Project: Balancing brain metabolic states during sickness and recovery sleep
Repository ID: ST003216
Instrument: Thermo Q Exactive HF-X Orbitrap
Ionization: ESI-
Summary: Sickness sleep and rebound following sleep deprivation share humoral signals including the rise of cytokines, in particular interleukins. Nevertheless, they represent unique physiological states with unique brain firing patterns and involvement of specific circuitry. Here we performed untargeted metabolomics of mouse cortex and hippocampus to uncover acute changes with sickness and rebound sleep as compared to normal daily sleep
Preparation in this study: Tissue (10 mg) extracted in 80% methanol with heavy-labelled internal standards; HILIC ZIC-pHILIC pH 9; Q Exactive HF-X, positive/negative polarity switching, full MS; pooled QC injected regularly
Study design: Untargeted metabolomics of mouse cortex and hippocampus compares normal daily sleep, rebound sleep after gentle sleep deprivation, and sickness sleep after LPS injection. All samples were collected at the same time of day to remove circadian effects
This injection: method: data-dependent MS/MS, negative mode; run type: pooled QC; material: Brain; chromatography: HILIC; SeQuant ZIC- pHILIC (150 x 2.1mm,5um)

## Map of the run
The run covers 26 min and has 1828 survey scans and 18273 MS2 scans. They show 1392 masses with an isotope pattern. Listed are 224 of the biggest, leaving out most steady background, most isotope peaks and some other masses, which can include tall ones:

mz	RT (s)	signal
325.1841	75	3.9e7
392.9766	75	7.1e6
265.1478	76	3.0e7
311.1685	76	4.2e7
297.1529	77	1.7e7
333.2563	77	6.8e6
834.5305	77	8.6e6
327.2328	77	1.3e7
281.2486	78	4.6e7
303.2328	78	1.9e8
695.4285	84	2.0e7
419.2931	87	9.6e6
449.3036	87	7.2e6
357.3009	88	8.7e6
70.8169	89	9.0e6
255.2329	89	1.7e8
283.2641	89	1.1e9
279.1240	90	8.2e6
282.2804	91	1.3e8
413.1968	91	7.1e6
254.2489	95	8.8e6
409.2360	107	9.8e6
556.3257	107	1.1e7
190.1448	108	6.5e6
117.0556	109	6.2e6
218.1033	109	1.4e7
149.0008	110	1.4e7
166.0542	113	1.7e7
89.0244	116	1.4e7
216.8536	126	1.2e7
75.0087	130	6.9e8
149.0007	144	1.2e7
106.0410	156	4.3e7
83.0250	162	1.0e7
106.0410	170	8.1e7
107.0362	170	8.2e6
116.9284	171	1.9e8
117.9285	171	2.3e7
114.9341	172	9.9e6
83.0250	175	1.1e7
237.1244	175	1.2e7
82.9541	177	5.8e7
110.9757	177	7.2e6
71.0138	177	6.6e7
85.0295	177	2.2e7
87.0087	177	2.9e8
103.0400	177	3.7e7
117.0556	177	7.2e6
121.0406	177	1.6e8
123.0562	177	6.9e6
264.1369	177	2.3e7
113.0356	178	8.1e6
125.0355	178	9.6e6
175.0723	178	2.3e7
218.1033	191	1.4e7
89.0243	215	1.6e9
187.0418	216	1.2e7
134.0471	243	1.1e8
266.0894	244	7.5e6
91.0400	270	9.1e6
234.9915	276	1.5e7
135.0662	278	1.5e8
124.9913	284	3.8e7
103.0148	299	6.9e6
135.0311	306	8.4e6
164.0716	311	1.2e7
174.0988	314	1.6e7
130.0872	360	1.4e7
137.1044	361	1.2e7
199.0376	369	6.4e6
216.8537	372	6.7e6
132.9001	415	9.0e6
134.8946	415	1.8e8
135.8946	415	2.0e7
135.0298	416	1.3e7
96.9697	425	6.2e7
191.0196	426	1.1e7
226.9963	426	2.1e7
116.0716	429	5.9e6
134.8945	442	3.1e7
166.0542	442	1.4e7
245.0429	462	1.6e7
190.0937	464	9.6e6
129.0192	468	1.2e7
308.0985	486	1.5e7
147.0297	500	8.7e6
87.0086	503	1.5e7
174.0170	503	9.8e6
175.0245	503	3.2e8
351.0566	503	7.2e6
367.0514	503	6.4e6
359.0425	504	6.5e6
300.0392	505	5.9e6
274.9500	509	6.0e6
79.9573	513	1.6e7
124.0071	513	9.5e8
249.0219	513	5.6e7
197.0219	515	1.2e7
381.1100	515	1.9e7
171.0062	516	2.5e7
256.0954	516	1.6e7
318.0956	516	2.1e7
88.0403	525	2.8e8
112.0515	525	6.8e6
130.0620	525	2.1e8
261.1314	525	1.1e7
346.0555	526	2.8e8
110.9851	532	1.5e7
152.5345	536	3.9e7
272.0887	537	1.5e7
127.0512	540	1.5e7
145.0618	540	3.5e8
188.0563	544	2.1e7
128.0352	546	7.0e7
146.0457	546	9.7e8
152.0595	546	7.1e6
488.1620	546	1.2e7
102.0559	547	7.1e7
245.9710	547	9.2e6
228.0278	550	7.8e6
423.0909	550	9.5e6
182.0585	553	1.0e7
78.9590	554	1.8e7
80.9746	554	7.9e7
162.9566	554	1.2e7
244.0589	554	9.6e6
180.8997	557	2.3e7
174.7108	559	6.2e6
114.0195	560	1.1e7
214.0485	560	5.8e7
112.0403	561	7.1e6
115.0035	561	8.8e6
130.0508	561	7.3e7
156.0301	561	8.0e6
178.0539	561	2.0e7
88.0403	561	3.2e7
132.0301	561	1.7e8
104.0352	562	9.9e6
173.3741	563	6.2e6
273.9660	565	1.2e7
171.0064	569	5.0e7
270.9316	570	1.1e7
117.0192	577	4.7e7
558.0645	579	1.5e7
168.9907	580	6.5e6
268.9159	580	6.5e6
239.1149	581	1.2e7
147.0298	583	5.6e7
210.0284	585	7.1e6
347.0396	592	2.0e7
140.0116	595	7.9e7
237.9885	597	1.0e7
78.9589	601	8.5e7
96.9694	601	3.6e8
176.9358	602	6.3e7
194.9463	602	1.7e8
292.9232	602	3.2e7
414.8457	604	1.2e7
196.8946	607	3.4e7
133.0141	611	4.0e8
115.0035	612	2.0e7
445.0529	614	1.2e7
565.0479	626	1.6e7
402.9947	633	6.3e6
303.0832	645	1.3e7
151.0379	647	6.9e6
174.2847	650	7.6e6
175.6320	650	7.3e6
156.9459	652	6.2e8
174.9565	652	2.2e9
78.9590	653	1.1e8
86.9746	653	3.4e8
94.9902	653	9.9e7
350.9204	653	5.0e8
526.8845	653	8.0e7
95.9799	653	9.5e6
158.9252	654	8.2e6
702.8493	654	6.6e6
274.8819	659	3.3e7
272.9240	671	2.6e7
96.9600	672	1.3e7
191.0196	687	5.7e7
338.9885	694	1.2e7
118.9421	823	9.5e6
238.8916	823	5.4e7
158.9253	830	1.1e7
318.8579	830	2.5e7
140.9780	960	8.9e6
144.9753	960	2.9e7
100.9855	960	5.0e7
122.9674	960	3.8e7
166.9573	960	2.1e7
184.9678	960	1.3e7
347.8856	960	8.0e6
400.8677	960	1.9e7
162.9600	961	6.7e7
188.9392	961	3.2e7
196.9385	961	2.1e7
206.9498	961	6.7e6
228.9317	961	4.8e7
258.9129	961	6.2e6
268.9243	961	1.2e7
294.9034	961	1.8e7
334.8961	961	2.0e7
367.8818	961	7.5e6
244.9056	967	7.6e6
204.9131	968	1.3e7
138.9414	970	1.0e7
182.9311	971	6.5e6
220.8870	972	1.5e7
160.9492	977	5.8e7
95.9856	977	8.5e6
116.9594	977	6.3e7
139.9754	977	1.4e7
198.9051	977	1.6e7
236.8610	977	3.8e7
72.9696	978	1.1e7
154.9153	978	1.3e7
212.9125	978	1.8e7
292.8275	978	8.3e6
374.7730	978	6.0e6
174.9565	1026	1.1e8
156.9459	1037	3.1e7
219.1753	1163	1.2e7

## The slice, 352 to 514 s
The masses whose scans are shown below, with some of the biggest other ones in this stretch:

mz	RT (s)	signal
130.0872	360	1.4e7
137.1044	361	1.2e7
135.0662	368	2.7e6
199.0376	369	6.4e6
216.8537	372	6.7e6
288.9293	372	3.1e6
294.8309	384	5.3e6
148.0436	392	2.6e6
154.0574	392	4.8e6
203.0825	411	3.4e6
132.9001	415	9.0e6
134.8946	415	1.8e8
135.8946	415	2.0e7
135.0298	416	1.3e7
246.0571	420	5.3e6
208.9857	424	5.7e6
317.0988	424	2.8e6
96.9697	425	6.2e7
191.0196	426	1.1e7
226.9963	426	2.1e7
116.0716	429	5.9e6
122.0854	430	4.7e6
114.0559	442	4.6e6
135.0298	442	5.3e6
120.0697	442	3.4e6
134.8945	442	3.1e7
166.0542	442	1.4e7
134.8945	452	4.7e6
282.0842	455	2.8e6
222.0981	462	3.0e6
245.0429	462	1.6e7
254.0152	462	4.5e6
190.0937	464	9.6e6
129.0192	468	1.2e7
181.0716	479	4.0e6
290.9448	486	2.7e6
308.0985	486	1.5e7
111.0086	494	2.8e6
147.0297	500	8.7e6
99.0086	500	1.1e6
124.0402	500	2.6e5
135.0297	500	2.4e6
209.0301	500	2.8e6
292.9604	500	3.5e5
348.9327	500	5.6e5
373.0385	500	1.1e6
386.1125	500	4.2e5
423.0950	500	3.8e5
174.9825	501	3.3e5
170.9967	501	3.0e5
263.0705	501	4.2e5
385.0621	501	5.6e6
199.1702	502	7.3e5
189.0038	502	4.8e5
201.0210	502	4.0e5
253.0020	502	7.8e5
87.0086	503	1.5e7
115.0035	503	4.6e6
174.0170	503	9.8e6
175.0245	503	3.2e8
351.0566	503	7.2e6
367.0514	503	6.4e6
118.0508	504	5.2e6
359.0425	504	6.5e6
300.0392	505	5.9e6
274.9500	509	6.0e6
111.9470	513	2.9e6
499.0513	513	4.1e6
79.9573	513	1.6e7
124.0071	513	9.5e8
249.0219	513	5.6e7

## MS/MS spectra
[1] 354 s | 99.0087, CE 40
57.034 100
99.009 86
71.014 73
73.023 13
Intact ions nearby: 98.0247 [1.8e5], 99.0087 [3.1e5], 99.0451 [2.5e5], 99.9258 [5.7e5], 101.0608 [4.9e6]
Likely formula C4H4O3 ([M-H]-, ion C4H3O3-). The spectrum may be mixed.

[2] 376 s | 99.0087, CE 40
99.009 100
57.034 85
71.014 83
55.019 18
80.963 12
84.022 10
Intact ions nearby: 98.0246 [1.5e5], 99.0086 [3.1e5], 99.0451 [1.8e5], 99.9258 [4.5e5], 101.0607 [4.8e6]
Likely formula C4H4O3 ([M-H]-, ion C4H3O3-).

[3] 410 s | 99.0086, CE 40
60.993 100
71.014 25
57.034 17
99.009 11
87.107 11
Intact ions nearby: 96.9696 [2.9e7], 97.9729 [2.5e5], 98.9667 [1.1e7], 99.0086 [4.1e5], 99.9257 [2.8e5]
Likely formula C4H4O3 ([M-H]-, ion C4H3O3-). (p = 0.77) The spectrum may be mixed.
Annotated peaks:
m/z 60.993 CHO3-
m/z 71.014 C3H3O2-
m/z 99.009 C4H3O3- precursor

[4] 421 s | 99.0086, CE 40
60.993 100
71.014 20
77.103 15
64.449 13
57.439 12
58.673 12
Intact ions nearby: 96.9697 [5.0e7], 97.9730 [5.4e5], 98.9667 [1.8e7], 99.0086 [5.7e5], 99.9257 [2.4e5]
Likely formula C4H4O3 ([M-H]-, ion C4H3O3-). (p = 0.83) The spectrum may be mixed.
Chance of each structure for C4H4O3 [M-H]-:
Succinic anhydride, O=C1CCC(=O)O1: 0.35
other: 0.65
Annotated peaks:
m/z 60.993 CHO3-
m/z 71.014 C3H3O2-

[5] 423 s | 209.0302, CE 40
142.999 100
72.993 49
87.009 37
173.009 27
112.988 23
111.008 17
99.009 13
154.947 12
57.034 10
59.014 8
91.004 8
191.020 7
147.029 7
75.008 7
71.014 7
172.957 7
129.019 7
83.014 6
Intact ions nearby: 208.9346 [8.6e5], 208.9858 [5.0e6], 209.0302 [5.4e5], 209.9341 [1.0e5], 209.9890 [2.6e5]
Ion formula C6H9O8-; adduct and structure open. (p = 1.00).
Annotated peaks:
m/z 57.034 C3H5O-
m/z 59.014 C2H3O2-
m/z 71.014 C3H3O2-
m/z 72.993 C2HO3-
m/z 75.008 C2H3O3-
m/z 83.014 C4H3O2-
m/z 87.009 C3H3O3-
m/z 91.004 C2H3O4-
m/z 99.009 C4H3O3-
m/z 111.008 C5H3O3-
m/z 112.988 C4HO4-
m/z 129.019 C5H5O4-
m/z 142.999 C5H3O5-
m/z 147.029 C5H7O5-
m/z 173.009 C6H5O6-
m/z 191.020 C6H7O7-

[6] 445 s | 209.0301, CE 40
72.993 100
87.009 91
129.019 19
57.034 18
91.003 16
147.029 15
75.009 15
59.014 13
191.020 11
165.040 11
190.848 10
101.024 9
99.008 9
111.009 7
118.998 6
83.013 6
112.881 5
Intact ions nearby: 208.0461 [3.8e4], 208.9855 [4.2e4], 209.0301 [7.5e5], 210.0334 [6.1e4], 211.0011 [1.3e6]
[M-H]- of C6H10O8; best candidate, uncertain: Mucic acid, O=C(O)C(O)C(O)C(O)C(O)C(=O)O. (p = 0.57).
Chance of each structure for C6H10O8 [M-H]-:
Mucic acid, O=C(O)C(O)C(O)C(O)C(O)C(=O)O: 0.57
2-hydroxy-2-(1,2,3-trihydroxypropyl)propanedioic acid, O=C(O)C(O)(C(=O)O)C(O)C(O)CO: 0.05
other: 0.38
Annotated peaks:
m/z 57.034 C3H5O-
m/z 59.014 C2H3O2-
m/z 72.993 C2HO3-
m/z 75.009 C2H3O3-
m/z 83.013 C4H3O2-
m/z 87.009 C3H3O3-
m/z 91.003 C2H3O4-
m/z 99.008 C4H3O3-
m/z 101.024 C4H5O3-
m/z 111.009 C5H3O3-
m/z 118.998 C3H3O5-
m/z 129.019 C5H5O4-
m/z 147.029 C5H7O5-
m/z 165.040 C5H9O6-
m/z 191.020 C6H7O7-

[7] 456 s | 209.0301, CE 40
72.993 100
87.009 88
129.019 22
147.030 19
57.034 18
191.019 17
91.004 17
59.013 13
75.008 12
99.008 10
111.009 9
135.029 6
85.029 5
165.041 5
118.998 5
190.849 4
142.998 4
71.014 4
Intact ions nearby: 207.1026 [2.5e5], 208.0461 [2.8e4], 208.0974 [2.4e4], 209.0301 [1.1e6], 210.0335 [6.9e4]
[M-H]- of C6H10O8; best candidate, uncertain: Mucic acid, O=C(O)C(O)C(O)C(O)C(O)C(=O)O. (p = 0.57).
Chance of each structure for C6H10O8 [M-H]-:
Mucic acid, O=C(O)C(O)C(O)C(O)C(O)C(=O)O: 0.57
2-hydroxy-2-(1,2,3-trihydroxypropyl)propanedioic acid, O=C(O)C(O)(C(=O)O)C(O)C(O)CO: 0.05
other: 0.38
Annotated peaks:
m/z 57.034 C3H5O-
m/z 59.013 C2H3O2-
m/z 72.993 C2HO3-
m/z 75.008 C2H3O3-
m/z 85.029 C4H5O2-
m/z 87.009 C3H3O3-
m/z 91.004 C2H3O4-
m/z 99.008 C4H3O3-
m/z 111.009 C5H3O3-
m/z 118.998 C3H3O5-
m/z 129.019 C5H5O4-
m/z 135.029 C4H7O5-
m/z 142.998 C5H3O5-
m/z 147.030 C5H7O5-
m/z 165.041 C5H9O6-
m/z 191.019 C6H7O7-

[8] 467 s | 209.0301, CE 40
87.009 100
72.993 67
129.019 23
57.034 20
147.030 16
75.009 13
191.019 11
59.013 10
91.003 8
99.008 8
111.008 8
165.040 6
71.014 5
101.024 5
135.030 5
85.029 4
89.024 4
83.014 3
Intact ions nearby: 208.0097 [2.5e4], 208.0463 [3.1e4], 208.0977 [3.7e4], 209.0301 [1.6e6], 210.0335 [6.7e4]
[M-H]- of C6H10O8; best candidate, uncertain: Mucic acid, O=C(O)C(O)C(O)C(O)C(O)C(=O)O. (p = 0.59).
Chance of each structure for C6H10O8 [M-H]-:
Mucic acid, O=C(O)C(O)C(O)C(O)C(O)C(=O)O: 0.59
2-hydroxy-2-(1,2,3-trihydroxypropyl)propanedioic acid, O=C(O)C(O)(C(=O)O)C(O)C(O)CO: 0.05
other: 0.36
Annotated peaks:
m/z 57.034 C3H5O-
m/z 59.013 C2H3O2-
m/z 71.014 C3H3O2-
m/z 72.993 C2HO3-
m/z 75.009 C2H3O3-
m/z 87.009 C3H3O3-
m/z 91.003 C2H3O4-
m/z 99.008 C4H3O3-
m/z 101.024 C4H5O3-
m/z 111.008 C5H3O3-
m/z 129.019 C5H5O4-
m/z 135.030 C4H7O5-
m/z 147.030 C5H7O5-
m/z 165.040 C5H9O6-
m/z 191.019 C6H7O7-

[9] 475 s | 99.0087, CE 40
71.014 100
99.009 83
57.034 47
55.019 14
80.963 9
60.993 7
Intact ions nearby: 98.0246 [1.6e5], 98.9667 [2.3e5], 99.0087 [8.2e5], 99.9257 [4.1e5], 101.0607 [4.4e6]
This mass peaks at the same time as that of scan 7, which has this ion among its fragments, so it may be a piece formed before the scan. From this scan alone: Likely formula C4H4O3 ([M-H]-, ion C4H3O3-). (p = 0.94).
Annotated peaks:
m/z 55.019 C3H3O-
m/z 60.993 CHO3-
m/z 71.014 C3H3O2-
m/z 99.009 C4H3O3- precursor

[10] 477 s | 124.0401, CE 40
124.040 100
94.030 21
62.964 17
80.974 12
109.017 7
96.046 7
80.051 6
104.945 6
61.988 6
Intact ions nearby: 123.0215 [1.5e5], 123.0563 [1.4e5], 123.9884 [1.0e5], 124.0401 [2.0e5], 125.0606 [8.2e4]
Ion formula C6H6NO2-; adduct and structure open. (p = 0.98).
Annotated peaks:
m/z 80.051 C5H6N-
m/z 94.030 C5H4NO-
m/z 96.046 C5H6NO-
m/z 109.017 C5H3NO2-•
m/z 124.040 C6H6NO2- precursor

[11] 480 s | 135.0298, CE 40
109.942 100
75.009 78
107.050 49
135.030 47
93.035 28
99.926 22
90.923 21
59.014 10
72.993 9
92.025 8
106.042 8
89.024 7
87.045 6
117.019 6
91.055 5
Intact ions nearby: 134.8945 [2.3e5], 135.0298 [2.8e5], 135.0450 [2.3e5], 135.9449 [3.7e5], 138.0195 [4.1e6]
Ion formula C4H7O5-; adduct and structure open. The spectrum may be mixed.

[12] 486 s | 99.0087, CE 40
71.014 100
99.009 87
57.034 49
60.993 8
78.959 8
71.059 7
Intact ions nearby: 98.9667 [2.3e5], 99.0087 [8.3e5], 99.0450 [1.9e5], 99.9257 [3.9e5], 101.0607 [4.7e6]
This mass peaks at the same time as that of scan 7, which has this ion among its fragments, so it may be a piece broken off in the ion source. From this scan alone: Likely formula C4H4O3 ([M-H]-, ion C4H3O3-). (p = 0.92).
Annotated peaks:
m/z 60.993 CHO3-
m/z 71.014 C3H3O2-
m/z 99.009 C4H3O3- precursor

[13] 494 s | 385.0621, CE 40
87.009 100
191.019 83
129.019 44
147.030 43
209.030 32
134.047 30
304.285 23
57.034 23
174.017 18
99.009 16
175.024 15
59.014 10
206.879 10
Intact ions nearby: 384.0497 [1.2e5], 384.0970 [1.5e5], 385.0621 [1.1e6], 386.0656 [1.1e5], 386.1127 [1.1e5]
Best ion formula, uncertain: C12H17O14-. This ion alone may not settle the call. (p = 0.76).
Annotated peaks:
m/z 57.034 C3H5O-
m/z 59.014 C2H3O2-
m/z 87.009 C3H3O3-
m/z 99.009 C4H3O3-
m/z 129.019 C5H5O4-
m/z 147.030 C5H7O5-
m/z 174.017 C6H6O6-•
m/z 175.024 C6H7O6-
m/z 191.019 C6H7O7-
m/z 209.030 C6H9O8-

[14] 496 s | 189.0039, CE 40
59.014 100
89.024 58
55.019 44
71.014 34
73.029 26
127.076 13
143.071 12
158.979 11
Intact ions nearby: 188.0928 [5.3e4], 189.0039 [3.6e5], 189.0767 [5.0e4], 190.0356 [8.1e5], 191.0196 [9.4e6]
Ion formula C6H5O7-; adduct and structure open. (p = 0.99).
Annotated peaks:
m/z 55.019 C3H3O-
m/z 59.014 C2H3O2-
m/z 71.014 C3H3O2-
m/z 73.029 C3H5O2-
m/z 89.024 C3H5O3-

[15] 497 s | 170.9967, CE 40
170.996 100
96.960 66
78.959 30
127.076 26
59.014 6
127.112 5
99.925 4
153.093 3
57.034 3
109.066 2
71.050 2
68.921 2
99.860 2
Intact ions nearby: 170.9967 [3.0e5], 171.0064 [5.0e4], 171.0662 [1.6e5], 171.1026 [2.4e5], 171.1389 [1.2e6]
Ion formula C3H7O6S-; adduct and structure open. (p = 0.91). Likely class: Organic sulfuric acids and derivatives.
Annotated peaks:
m/z 57.034 C3H5O-
m/z 59.014 C2H3O2-
m/z 96.960 HO4S-
m/z 170.996 C3H7O6S- precursor

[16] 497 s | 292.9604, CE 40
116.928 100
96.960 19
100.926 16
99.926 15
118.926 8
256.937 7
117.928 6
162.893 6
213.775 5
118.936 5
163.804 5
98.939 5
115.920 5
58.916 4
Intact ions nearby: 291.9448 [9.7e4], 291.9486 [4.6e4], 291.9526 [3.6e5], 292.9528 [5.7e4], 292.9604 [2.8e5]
Reads as inorganic or metal-containing ion. (p = 0.65)

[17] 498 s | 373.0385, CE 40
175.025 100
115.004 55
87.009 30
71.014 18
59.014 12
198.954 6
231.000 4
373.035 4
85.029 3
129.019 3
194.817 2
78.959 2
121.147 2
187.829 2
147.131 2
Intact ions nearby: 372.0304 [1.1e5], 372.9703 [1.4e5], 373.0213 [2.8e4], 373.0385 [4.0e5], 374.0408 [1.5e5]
No formula scored well. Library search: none.

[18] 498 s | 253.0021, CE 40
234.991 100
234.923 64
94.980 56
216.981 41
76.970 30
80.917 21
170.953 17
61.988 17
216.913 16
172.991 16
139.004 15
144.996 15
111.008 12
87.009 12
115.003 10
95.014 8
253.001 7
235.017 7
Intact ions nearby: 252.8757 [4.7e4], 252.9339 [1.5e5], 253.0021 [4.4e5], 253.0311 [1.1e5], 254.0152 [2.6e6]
Mass differences fit H2O to 234.991, 2 H2O to 216.981, C6H8O6 to 76.970. No formula scored well. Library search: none.

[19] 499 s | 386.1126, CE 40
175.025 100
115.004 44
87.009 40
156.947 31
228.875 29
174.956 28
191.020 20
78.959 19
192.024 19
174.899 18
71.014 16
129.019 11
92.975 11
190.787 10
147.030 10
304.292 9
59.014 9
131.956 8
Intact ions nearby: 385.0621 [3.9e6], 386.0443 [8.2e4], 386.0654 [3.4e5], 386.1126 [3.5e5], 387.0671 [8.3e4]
No formula scored well. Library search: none. The spectrum may be mixed.

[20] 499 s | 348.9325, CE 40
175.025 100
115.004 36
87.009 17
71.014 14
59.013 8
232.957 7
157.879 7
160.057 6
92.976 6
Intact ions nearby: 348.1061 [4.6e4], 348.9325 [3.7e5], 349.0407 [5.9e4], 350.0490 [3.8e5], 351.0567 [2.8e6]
No formula scored well. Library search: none.

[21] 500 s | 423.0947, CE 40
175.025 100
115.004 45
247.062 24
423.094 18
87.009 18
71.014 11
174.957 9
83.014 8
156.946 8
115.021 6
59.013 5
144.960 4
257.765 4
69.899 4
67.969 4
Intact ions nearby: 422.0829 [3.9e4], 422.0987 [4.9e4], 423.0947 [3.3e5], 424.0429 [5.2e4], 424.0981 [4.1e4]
Mass differences fit C6H8O6 to 247.062. No formula scored well. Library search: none.

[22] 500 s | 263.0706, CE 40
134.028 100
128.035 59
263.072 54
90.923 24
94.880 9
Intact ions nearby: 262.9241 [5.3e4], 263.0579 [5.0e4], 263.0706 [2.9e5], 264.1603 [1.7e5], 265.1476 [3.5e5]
Ion formula C9H15N2O5S-; adduct and structure open. (p = 0.96). Likely class: Carboxylic acids and derivatives.
Annotated peaks:
m/z 128.035 C5H6NO3-
m/z 134.028 C4H8NO2S-
m/z 263.072 C9H15N2O5S- precursor

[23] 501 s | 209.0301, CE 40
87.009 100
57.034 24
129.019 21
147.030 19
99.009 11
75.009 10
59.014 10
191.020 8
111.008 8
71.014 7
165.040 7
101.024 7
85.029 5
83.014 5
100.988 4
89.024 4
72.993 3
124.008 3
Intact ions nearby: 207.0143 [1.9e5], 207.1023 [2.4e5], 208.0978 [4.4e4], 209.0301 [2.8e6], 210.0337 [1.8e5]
Likely formula C6H10O8 ([M-H]-, ion C6H9O8-). (p = 0.95).
Chance of each structure for C6H10O8 [M-H]-:
2-hydroxy-2-(1,2,3-trihydroxypropyl)propanedioic acid, O=C(O)C(O)(C(=O)O)C(O)C(O)CO: 0.08
O=C(O)C(=O)C(O)C(O)C(O)C(O)O (in silico): 0.05
other: 0.87
Annotated peaks:
m/z 57.034 C3H5O-
m/z 59.014 C2H3O2-
m/z 71.014 C3H3O2-
m/z 75.009 C2H3O3-
m/z 83.014 C4H3O2-
m/z 85.029 C4H5O2-
m/z 87.009 C3H3O3-
m/z 99.009 C4H3O3-
m/z 100.988 C3HO4-
m/z 101.024 C4H5O3-
m/z 111.008 C5H3O3-
m/z 129.019 C5H5O4-
m/z 147.030 C5H7O5-
m/z 165.040 C5H9O6-
m/z 191.020 C6H7O7-

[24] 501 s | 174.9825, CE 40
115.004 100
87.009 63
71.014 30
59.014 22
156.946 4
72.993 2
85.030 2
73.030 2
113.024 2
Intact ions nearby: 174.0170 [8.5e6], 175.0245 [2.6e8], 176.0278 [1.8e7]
No formula scored well. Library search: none. The spectrum may be mixed.

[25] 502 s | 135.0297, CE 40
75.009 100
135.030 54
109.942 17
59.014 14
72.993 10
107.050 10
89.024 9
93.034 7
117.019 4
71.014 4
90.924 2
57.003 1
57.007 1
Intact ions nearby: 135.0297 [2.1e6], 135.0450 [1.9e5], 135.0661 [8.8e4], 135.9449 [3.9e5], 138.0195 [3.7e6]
Level 2: Threonic acid | C4H8O5 | [M-H]- | C(O)C(O)C(O)C(=O)O. Class: Organic oxygen compounds > Organooxygen compounds.
Annotated peaks:
m/z 59.014 C2H3O2- acetate or sugar cross-ring ion
m/z 71.014 C3H3O2-
m/z 72.993 C2HO3-
m/z 75.009 C2H3O3-
m/z 89.024 C3H5O3-
m/z 117.019 C4H5O4-
m/z 135.030 C4H7O5- precursor

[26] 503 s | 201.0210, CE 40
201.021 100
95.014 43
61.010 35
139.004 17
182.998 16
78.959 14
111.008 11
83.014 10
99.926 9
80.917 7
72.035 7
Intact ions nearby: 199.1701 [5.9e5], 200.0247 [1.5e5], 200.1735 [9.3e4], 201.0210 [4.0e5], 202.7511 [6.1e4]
No formula scored well. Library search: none.

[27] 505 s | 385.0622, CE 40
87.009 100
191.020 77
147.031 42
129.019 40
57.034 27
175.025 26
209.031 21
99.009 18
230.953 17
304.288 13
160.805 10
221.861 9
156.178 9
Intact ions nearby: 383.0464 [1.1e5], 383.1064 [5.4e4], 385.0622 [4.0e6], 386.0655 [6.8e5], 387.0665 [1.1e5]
Best ion formula, uncertain: C12H17O14-. This ion alone may not settle the call. (p = 0.86).
Annotated peaks:
m/z 57.034 C3H5O-
m/z 87.009 C3H3O3-
m/z 99.009 C4H3O3-
m/z 129.019 C5H5O4-
m/z 147.031 C5H7O5-
m/z 175.025 C6H7O6-
m/z 191.020 C6H7O7-
m/z 209.031 C6H9O8-

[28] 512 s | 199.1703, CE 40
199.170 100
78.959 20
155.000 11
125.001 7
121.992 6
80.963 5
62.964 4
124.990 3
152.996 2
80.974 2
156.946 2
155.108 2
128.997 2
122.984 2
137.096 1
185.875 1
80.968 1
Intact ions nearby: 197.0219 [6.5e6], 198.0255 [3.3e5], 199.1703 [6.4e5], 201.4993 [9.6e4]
Ion formula C12H23O2-; adduct and structure open.

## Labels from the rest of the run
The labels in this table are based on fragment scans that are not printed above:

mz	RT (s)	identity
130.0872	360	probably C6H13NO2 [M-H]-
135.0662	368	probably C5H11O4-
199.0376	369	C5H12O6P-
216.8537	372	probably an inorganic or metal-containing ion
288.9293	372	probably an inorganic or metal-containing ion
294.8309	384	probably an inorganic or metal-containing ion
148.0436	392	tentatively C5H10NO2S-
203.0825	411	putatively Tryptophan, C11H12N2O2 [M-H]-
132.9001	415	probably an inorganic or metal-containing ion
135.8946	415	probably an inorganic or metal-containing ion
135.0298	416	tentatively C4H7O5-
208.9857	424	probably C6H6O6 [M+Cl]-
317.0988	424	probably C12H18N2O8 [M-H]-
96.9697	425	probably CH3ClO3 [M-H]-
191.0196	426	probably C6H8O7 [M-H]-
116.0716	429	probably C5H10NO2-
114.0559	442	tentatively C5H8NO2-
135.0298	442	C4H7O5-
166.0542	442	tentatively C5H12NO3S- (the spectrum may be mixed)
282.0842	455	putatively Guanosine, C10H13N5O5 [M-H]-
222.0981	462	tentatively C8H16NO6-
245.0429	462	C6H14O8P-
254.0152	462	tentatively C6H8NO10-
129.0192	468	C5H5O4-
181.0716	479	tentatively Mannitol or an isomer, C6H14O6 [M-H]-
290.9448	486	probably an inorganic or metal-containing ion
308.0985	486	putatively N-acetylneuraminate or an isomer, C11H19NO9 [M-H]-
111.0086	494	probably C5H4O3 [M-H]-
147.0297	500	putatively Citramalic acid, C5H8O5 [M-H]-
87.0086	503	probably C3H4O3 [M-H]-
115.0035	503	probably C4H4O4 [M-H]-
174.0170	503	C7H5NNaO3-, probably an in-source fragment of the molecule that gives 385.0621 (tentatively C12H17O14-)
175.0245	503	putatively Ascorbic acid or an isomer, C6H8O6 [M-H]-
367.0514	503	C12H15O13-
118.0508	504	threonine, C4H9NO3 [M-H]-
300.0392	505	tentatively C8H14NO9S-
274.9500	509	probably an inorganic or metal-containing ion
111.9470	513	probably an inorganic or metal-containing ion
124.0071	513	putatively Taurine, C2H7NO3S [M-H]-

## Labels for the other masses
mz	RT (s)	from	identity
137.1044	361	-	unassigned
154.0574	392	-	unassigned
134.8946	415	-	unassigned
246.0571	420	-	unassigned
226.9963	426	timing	probably [M+Cl]- of the molecule that gives 191.0196 (C6H8O7)
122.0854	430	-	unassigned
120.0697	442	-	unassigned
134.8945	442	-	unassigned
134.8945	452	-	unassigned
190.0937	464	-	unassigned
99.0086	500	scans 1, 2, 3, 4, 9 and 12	probably C4H4O3 [M-H]- (the spectrum may be mixed)
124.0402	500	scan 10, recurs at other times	C6H6NO2- (perhaps background, or a peak's tail)
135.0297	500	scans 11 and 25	putatively Threonic acid, C4H8O5 [M-H]-
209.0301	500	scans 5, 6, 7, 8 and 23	tentatively Mucic acid, C6H10O8 [M-H]-
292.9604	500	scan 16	probably an inorganic or metal-containing ion
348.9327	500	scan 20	unassigned
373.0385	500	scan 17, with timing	probably [2M+Na-2H]- of the molecule that gives 175.0245 (putatively Ascorbic acid or an isomer)
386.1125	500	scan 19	unassigned
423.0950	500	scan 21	unassigned
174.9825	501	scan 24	unassigned
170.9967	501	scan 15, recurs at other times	C3H7O6S- (perhaps background, or a peak's tail)
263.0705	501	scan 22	C9H15N2O5S-
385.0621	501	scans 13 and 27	tentatively C12H17O14-
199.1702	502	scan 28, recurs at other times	probably C12H23O2- (perhaps background, or a peak's tail)
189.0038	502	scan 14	C6H5O7-
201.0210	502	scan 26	unassigned
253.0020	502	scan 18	unassigned
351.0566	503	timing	probably [2M-H]- of the molecule that gives 175.0245 (putatively Ascorbic acid or an isomer)
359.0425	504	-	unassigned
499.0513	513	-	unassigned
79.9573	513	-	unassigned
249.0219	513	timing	probably [2M-H]- of the molecule that gives 124.0071 (putatively Taurine)

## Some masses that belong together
- At 426 s, 2 masses probably come from one molecule, C6H8O7: 191.0196 [M-H]- and 226.9963 [M+Cl]-.
- At 503 s, 3 masses probably come from one molecule, putatively Ascorbic acid or an isomer (C6H8O6): 175.0245 [M-H]-, 351.0566 [2M-H]- and 373.0385 [2M+Na-2H]-.
- At 513 s, 2 masses probably come from one molecule, putatively Taurine (C2H7NO3S): 124.0071 [M-H]- and 249.0219 [2M-H]-.